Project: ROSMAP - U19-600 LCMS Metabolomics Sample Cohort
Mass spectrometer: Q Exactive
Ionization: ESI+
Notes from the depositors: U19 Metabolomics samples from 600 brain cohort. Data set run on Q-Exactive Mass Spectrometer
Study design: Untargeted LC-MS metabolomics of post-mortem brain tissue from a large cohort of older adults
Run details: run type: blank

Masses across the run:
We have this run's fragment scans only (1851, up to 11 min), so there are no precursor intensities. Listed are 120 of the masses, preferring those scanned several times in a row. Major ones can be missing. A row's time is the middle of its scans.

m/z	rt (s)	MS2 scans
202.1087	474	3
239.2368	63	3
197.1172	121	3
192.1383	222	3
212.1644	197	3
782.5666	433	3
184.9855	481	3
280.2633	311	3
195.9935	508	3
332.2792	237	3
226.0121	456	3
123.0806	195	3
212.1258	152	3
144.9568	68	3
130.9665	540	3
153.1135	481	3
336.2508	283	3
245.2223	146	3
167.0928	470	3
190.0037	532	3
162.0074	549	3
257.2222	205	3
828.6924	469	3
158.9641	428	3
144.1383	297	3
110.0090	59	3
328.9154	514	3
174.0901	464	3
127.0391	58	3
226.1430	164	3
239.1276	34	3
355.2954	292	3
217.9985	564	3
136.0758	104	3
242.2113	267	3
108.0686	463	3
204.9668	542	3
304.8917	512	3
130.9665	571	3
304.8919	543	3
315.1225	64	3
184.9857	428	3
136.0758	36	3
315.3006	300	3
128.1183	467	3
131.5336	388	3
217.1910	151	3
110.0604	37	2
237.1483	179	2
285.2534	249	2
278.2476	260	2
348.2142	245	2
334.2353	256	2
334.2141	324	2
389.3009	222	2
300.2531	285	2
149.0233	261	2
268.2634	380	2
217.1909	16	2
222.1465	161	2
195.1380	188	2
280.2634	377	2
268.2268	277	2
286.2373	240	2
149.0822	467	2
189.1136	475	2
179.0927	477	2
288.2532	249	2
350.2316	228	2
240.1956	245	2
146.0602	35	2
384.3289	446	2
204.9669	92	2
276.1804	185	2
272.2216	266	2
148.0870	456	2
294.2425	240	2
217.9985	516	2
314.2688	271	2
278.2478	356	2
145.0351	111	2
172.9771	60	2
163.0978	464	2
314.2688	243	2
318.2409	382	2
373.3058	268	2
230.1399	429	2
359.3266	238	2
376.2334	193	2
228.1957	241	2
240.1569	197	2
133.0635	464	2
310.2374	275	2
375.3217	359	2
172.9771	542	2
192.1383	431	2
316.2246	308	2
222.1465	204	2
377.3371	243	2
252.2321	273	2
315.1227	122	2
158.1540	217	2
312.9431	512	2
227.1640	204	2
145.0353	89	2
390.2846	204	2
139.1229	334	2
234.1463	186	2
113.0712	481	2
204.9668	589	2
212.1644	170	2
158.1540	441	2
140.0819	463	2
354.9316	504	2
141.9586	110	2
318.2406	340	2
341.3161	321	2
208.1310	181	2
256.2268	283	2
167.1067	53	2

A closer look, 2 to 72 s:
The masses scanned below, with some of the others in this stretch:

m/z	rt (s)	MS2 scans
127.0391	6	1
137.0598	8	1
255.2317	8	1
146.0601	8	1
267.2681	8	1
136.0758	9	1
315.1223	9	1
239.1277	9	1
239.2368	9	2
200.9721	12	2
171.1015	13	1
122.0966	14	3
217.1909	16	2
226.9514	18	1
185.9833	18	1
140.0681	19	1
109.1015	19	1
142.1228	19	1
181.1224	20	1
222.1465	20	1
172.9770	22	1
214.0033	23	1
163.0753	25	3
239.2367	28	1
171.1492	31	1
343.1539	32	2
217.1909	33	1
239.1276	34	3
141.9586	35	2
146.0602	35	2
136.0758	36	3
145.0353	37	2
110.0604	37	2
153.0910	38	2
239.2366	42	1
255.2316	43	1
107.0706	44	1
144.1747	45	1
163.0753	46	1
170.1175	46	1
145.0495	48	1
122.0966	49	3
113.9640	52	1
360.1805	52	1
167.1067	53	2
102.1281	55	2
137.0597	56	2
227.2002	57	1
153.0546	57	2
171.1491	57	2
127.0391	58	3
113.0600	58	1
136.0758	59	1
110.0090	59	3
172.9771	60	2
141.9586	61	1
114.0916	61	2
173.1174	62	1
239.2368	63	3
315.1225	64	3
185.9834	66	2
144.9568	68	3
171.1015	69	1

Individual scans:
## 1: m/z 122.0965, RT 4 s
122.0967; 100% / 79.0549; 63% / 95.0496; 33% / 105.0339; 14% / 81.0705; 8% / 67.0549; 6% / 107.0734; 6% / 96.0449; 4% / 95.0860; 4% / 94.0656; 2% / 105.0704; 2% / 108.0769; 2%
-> The ion is C8H12N+.
Fragment ions:
  122.0967 C8H12N+ (precursor)
  95.0860 C7H11+ loss of HCN
  81.0705 C6H9+ loss of C2H3N
  79.0549 C6H7+ loss of C2H5N
  67.0549 C5H7+ loss of C3H5N

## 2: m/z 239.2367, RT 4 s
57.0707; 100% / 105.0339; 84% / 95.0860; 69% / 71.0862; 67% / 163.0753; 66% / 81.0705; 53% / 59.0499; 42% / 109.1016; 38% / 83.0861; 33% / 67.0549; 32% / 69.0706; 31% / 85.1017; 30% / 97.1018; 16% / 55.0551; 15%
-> The ion is C16H31O+. Class: Fatty Acyls.
Fragment ions:
  109.1016 C8H13+
  97.1018 C7H13+
  95.0860 C7H11+
  85.1017 C6H13+
  83.0861 C6H11+
  81.0705 C6H9+
  71.0862 C5H11+
  69.0706 C5H9+
  67.0549 C5H7+
  59.0499 C3H7O+
  57.0707 C4H9+
  55.0551 C4H7+

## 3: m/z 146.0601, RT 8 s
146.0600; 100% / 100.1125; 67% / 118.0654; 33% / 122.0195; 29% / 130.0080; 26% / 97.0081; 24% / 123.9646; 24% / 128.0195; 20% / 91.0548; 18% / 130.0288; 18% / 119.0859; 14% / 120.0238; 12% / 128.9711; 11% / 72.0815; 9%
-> Ion formula probably C9H8NO+.

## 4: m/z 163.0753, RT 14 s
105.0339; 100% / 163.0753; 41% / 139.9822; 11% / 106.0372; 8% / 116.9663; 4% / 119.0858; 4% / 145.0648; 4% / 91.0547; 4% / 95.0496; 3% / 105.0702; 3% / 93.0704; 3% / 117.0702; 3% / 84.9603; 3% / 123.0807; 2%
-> The ion is C10H11O2+.
Fragment ions:
  163.0753 C10H11O2+ (precursor)
  105.0339 C7H5O+ loss of C3H6O

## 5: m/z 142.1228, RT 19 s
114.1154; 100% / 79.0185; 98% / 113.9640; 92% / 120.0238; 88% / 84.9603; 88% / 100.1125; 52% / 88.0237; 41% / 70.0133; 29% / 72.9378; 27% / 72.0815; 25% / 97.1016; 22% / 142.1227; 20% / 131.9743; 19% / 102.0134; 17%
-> Ion formula probably C8H16NO+. This ion alone may not settle the call. Much of the strong signal is not assigned to this ion.

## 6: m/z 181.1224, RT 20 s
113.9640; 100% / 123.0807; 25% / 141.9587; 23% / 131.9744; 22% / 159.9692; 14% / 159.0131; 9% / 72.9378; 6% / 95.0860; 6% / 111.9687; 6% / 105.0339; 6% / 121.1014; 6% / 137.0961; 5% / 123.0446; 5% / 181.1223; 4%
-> Ion formula probably C11H17O2+. This spectrum alone may not be enough to confirm it. Much of the strong signal is not assigned to this ion.

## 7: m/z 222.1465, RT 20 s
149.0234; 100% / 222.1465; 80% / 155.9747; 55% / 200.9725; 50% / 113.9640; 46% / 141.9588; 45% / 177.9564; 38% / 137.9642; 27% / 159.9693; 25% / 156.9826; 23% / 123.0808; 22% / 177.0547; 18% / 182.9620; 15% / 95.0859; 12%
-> The ion is C11H21NNaO2+. This ion alone may not settle the call. Much of the strong signal is not assigned to this ion.

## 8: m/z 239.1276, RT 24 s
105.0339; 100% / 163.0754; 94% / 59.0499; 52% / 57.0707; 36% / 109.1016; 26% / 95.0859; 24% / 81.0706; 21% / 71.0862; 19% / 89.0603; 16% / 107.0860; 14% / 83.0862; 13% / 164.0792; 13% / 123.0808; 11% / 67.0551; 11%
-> Likely formula C13H18O4 ([M+H]+, ion C13H19O4+). Class: Benzene and substituted derivatives.
Fragment ions:
  163.0754 C10H11O2+ loss of C3H8O2
  123.0808 C8H11O+
  109.1016 C8H13+
  107.0860 C8H11+
  105.0339 C7H5O+
  95.0859 C7H11+
  89.0603 C4H9O2+
  83.0862 C6H11+
  81.0706 C6H9+
  71.0862 C5H11+
  67.0551 C5H7+
  59.0499 C3H7O+
  57.0707 C4H9+

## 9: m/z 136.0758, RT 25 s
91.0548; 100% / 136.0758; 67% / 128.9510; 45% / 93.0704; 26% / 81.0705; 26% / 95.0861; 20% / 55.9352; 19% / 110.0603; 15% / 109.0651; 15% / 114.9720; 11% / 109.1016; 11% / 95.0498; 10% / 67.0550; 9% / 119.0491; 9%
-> The ion is C8H10NO+.
Fragment ions:
  136.0758 C8H10NO+ (precursor)
  119.0491 C8H7O+ loss of NH3
  110.0603 C6H8NO+ loss of C2H2
  109.0651 C7H9O+ loss of HCN
  95.0498 C6H7O+ loss of C2H3N
  93.0704 C7H9+ loss of HNCO
  91.0548 C7H7+ loss of CH3NO
  81.0705 C6H9+ loss of C2HNO
  67.0550 C5H7+ loss of C3H3NO

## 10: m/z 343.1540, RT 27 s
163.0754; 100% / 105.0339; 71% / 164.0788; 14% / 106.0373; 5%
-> [M+H]+ of C20H22O5; best candidate, uncertain: Di(propylene glycol) dibenzoate, CC(COCC(C)OC(=O)c1ccccc1)OC(=O)c1ccccc1. Class: Benzene and substituted derivatives.
Fragment ions:
  163.0754 C10H11O2+
  105.0339 C7H5O+
Candidates for C20H22O5 [M+H]+, with the chance of each:
  0.61 Di(propylene glycol) dibenzoate, CC(COCC(C)OC(=O)c1ccccc1)OC(=O)c1ccccc1
  0.11 2-(2-benzoyloxypropoxy)propyl benzoate, CC(COC(=O)c1ccccc1)OCC(C)OC(=O)c1ccccc1
  0.10 3-(3-benzoyloxypropoxy)propyl benzoate, O=C(OCCCOCCCOC(=O)c1ccccc1)c1ccccc1
  0.09 2-(1-benzoyloxypropan-2-yloxy)propyl benzoate, CC(COC(=O)c1ccccc1)OC(C)COC(=O)c1ccccc1
  0.09 something else

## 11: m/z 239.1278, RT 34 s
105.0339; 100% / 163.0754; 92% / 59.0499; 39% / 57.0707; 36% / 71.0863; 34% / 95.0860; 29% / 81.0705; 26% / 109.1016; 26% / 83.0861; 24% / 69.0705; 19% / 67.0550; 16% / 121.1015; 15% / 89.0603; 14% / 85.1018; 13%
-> Likely formula C13H18O4 ([M+H]+, ion C13H19O4+). Class: Benzene and substituted derivatives.
Fragment ions:
  163.0754 C10H11O2+ loss of C3H8O2
  109.1016 C8H13+
  105.0339 C7H5O+
  95.0860 C7H11+
  89.0603 C4H9O2+
  85.1018 C6H13+
  83.0861 C6H11+
  81.0705 C6H9+
  71.0863 C5H11+
  69.0705 C5H9+
  67.0550 C5H7+
  59.0499 C3H7O+
  57.0707 C4H9+

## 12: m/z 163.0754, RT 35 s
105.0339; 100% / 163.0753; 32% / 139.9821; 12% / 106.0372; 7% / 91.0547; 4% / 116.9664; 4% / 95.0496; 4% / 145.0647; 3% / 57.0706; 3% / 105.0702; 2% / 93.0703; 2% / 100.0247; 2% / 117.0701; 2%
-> The ion is C10H11O2+.
Fragment ions:
  163.0753 C10H11O2+ (precursor)
  105.0339 C7H5O+ loss of C3H6O
  95.0496 C6H7O+ loss of C4H4O
  91.0547 C7H7+ loss of C3H4O2
Candidates for C10H10O2 [M+H]+, with the chance of each:
  0.14 Allyl benzoate, C=CCOC(=O)c1ccccc1
  0.14 Benzoylacetone, CC(=O)CC(=O)c1ccccc1
  0.72 something else

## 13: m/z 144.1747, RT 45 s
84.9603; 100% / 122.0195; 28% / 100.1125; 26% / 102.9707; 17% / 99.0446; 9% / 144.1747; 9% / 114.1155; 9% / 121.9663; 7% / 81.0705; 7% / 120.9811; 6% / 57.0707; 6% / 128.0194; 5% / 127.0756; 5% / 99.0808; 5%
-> By mass alone: 100.1125 C6H14N+.

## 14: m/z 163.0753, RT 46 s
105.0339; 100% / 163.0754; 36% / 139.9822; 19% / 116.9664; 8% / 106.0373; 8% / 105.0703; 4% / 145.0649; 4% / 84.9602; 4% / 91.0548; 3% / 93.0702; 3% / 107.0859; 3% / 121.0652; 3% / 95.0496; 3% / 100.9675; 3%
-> The ion is C10H11O2+.
Fragment ions:
  163.0754 C10H11O2+ (precursor)
  105.0339 C7H5O+ loss of C3H6O
Candidates for C10H10O2 [M+H]+, with the chance of each:
  0.14 Allyl benzoate, C=CCOC(=O)c1ccccc1
  0.14 Benzoylacetone, CC(=O)CC(=O)c1ccccc1
  0.72 something else

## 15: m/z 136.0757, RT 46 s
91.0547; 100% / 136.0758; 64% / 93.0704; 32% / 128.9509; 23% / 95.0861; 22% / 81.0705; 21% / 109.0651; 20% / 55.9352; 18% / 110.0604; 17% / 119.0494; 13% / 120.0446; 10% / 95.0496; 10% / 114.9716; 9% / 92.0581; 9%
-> The ion is C8H10NO+.
Fragment ions:
  136.0758 C8H10NO+ (precursor)
  120.0446 C7H6NO+ loss of CH4
  119.0494 C8H7O+ loss of NH3
  110.0604 C6H8NO+ loss of C2H2
  109.0651 C7H9O+ loss of HCN
  95.0496 C6H7O+ loss of C2H3N
  93.0704 C7H9+ loss of HNCO
  91.0547 C7H7+ loss of CH3NO
  81.0705 C6H9+ loss of C2HNO

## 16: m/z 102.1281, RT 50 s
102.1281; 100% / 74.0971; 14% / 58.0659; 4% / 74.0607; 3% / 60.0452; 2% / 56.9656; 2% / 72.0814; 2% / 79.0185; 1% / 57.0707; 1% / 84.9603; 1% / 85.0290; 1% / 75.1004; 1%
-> [M+H]+ of C6H15N, probably Triethylamine, CCN(CC)CC. Class: Organonitrogen compounds.
Fragment ions:
  102.1281 C6H16N+ (precursor)
  74.0971 C4H12N+ loss of C2H4
  72.0814 C4H10N+ loss of C2H6
  58.0659 C3H8N+ loss of C3H8
  57.0707 C4H9+ loss of C2H7N
Candidates for C6H15N [M+H]+, with the chance of each:
  0.74 Triethylamine, CCN(CC)CC
  0.26 something else

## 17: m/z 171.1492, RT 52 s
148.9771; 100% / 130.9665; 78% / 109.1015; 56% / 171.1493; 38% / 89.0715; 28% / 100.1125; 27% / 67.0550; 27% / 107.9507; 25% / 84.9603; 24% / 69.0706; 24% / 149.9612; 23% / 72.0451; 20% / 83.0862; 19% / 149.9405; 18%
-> Ion formula probably C9H19N2O+. Much of the strong signal is not assigned to this ion.

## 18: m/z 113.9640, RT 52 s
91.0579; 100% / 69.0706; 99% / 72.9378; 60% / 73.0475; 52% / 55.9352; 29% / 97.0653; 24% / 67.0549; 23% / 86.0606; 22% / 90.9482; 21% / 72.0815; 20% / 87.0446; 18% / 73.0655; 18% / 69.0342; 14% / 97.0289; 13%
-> Likely iron adduct ion: FeC2H4NO+. This scan alone may not settle the call.

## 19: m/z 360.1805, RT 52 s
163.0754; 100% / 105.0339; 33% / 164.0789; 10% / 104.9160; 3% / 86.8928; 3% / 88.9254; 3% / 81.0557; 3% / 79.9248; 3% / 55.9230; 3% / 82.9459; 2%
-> [M+NH4]+ of C20H22O5; best candidate, uncertain: Di(propylene glycol) dibenzoate, CC(COCC(C)OC(=O)c1ccccc1)OC(=O)c1ccccc1. Class: Benzene and substituted derivatives.
Fragment ions:
  163.0754 C10H11O2+
  105.0339 C7H5O+
Candidates for C20H22O5 [M+NH4]+, with the chance of each:
  0.62 Di(propylene glycol) dibenzoate, CC(COCC(C)OC(=O)c1ccccc1)OC(=O)c1ccccc1
  0.14 2-(2-benzoyloxypropoxy)propyl benzoate, CC(COC(=O)c1ccccc1)OCC(C)OC(=O)c1ccccc1
  0.06 2-(1-benzoyloxypropan-2-yloxy)propyl benzoate, CC(COC(=O)c1ccccc1)OC(C)COC(=O)c1ccccc1
  0.04 3-(3-benzoyloxypropoxy)propyl benzoate, O=C(OCCCOCCCOC(=O)c1ccccc1)c1ccccc1
  0.14 something else

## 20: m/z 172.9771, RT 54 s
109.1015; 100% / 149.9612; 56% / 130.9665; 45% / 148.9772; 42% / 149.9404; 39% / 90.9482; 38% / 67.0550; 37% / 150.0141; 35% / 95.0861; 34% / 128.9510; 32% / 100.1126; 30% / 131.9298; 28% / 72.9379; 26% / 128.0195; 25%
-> Likely inorganic or metal-containing ion. This scan alone may not settle the call.

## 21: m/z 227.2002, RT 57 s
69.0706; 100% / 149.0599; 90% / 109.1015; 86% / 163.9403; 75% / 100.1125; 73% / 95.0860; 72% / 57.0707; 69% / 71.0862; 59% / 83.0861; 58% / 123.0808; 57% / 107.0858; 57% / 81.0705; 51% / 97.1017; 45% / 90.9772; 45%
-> A weak lead: FA 14:1, C14H26O2, [M+H]+.
Fragment ions:
  123.0808 C8H11O+
  109.1015 C8H13+
  107.0858 C8H11+
  97.1017 C7H13+
  95.0860 C7H11+
  83.0861 C6H11+
  81.0705 C6H9+
  71.0862 C5H11+
  69.0706 C5H9+
  57.0707 C4H9+

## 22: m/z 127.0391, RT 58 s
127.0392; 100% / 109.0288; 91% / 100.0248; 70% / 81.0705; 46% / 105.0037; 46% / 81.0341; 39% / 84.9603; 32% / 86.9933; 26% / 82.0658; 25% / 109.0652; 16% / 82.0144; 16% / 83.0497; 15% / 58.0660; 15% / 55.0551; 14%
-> Ion formula probably C6H7O3+. Much of the strong signal is not assigned to this ion.

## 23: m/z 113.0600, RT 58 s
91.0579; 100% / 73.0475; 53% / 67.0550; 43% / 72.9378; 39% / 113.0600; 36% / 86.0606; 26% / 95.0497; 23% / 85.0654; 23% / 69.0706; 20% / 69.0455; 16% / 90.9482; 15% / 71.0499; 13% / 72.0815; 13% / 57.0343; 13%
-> Ion formula probably C6H9O2+. Much of the strong signal is not assigned to this ion.

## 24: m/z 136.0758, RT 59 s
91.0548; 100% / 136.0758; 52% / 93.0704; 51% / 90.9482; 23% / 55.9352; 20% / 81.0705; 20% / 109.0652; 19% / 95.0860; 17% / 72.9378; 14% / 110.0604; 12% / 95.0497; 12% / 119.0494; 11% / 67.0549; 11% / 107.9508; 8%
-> The ion is C8H10NO+.
Fragment ions:
  136.0758 C8H10NO+ (precursor)
  119.0494 C8H7O+ loss of NH3
  110.0604 C6H8NO+ loss of C2H2
  109.0652 C7H9O+ loss of HCN
  95.0497 C6H7O+ loss of C2H3N
  93.0704 C7H9+ loss of HNCO
  91.0548 C7H7+ loss of CH3NO
  81.0705 C6H9+ loss of C2HNO
  67.0549 C5H7+ loss of C3H3NO

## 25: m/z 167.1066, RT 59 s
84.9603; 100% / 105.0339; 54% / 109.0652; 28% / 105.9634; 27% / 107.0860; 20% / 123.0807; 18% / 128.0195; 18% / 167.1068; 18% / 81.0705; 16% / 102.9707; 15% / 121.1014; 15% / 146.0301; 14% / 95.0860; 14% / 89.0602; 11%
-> The ion is C10H15O2+.
Fragment ions:
  167.1068 C10H15O2+ (precursor)
  123.0807 C8H11O+ loss of C2H4O
  109.0652 C7H9O+ loss of C3H6O
  107.0860 C8H11+ loss of C2H4O2
  105.0339 C7H5O+
  95.0860 C7H11+ loss of C3H4O2
  81.0705 C6H9+ loss of C4H6O2
Candidates for C10H14O2 [M+H]+, with the chance of each:
  0.25 Camphorquinone, CC12CCC(C(=O)C1=O)C2(C)C
  0.18 Nepetalactone, CC1=COC(=O)C2C(C)CCC12
  0.10 Wine lactone, CC1=CC2OC(=O)C(C)C2CC1
  0.47 something else

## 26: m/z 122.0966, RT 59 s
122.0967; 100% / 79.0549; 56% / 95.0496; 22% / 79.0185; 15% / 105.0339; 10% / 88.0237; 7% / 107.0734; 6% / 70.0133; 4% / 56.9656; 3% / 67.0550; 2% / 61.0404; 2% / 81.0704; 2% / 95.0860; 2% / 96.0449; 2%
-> Ion formula probably C8H12N+. This scan alone may not settle the call.
Fragment ions:
  122.0967 C8H12N+ (precursor)
  107.0734 C7H9N+•
  79.0549 C6H7+ loss of C2H5N
  67.0550 C5H7+ loss of C3H5N

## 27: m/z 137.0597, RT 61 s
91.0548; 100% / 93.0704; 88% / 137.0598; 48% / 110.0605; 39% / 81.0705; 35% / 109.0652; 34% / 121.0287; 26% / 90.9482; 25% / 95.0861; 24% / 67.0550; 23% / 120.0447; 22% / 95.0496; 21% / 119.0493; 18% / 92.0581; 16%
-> Likely formula C8H8O2 ([M+H]+, ion C8H9O2+).
Fragment ions:
  137.0598 C8H9O2+ (precursor)
  121.0287 C7H5O2+ loss of CH4
  119.0493 C8H7O+ loss of H2O
  109.0652 C7H9O+ loss of CO
  95.0496 C6H7O+ loss of C2H2O
  93.0704 C7H9+ loss of CO2
  91.0548 C7H7+ loss of CH2O2
  81.0705 C6H9+ loss of C2O2
  67.0550 C5H7+ loss of C3H2O2
Candidates for C8H8O2 [M+H]+, with the chance of each:
  0.08 Phenylacetic acid, O=C(O)Cc1ccccc1
  0.07 4-oxatricyclo[4.2.1.03,7]non-1(8)-en-5-one, O=C1OC2CC3=CC2C1C3
  0.05 7,7a-dihydro-4H-1-benzofuran-2-one, O=C1C=C2CC=CCC2O1
  0.80 something else

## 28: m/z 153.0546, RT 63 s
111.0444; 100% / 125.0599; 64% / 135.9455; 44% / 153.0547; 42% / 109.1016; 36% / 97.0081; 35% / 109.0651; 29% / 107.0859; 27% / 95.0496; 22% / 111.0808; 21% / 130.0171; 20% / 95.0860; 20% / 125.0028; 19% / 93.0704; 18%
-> Likely formula C8H8O3 ([M+H]+, ion C8H9O3+).

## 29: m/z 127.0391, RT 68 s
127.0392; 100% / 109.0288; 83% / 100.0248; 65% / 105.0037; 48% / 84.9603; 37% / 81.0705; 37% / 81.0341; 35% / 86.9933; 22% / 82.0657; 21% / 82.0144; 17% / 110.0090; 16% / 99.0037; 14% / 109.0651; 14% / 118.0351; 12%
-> Ion formula probably C6H7O3+. Much of the strong signal is not assigned to this ion.

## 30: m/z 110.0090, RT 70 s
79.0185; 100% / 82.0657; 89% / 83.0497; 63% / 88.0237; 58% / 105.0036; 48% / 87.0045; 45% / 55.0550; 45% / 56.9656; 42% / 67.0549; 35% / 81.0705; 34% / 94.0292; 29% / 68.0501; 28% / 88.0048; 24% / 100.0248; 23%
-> Likely magnesium adduct ion: MgC3H4NO2+. This scan alone may not settle the call.

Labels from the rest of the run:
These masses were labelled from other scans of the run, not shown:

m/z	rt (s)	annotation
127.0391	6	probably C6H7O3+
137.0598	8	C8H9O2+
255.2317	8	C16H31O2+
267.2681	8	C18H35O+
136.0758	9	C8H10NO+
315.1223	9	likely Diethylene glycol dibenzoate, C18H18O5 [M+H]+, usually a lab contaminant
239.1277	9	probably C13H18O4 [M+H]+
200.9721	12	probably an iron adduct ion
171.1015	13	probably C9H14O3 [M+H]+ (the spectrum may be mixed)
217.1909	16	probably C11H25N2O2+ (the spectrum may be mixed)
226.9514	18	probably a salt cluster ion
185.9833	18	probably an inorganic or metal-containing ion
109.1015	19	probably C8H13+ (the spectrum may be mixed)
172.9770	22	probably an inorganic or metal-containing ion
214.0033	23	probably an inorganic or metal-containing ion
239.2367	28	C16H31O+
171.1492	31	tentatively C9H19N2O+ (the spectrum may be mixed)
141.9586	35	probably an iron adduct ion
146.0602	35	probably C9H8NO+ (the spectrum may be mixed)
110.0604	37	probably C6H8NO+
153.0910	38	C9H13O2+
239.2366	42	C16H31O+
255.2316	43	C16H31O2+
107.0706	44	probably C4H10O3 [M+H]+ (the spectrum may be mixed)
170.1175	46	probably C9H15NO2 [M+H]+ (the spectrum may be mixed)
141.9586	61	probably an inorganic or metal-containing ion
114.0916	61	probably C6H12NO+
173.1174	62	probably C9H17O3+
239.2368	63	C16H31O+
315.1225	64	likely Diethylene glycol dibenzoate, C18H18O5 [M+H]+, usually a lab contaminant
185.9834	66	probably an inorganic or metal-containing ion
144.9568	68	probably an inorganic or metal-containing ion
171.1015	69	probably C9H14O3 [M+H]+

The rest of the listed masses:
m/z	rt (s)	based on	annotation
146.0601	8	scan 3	tentatively C9H8NO+
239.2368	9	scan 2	C16H31O+
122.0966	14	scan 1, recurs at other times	C8H12N+ (perhaps background, or a peak's tail)
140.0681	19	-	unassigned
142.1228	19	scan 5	tentatively C8H16NO+ (the spectrum may be mixed)
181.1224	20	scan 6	tentatively C11H17O2+ (the spectrum may be mixed)
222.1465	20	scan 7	probably C11H21NNaO2+ (the spectrum may be mixed)
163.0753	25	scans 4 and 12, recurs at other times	C10H11O2+ (perhaps background, or a peak's tail)
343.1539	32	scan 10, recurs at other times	tentatively Di(propylene glycol) dibenzoate, C20H22O5 [M+H]+, usually a lab contaminant (perhaps background, or a peak's tail)
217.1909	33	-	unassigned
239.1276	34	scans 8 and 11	probably C13H18O4 [M+H]+
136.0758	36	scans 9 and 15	C8H10NO+
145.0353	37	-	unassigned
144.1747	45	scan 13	unassigned
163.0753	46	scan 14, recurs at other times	C10H11O2+ (perhaps background, or a peak's tail)
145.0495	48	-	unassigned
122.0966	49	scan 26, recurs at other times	tentatively C8H12N+ (perhaps background, or a peak's tail)
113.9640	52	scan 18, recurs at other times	probably an iron adduct ion (perhaps background, or a peak's tail)
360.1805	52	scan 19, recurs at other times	tentatively Di(propylene glycol) dibenzoate, C20H22O5 [M+NH4]+, usually a lab contaminant (perhaps background, or a peak's tail)
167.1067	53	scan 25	C10H15O2+
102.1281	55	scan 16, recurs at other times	likely Triethylamine, C6H15N [M+H]+, usually a lab contaminant (perhaps background, or a peak's tail)
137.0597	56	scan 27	probably C8H8O2 [M+H]+
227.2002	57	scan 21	tentatively FA 14:1, C14H26O2 [M+H]+
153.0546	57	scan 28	probably C8H8O3 [M+H]+
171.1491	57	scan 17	tentatively C9H19N2O+ (the spectrum may be mixed)
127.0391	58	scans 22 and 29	tentatively C6H7O3+ (the spectrum may be mixed)
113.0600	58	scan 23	tentatively C6H9O2+ (the spectrum may be mixed)
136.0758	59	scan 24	C8H10NO+
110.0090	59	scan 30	probably a magnesium adduct ion
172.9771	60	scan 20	probably an inorganic or metal-containing ion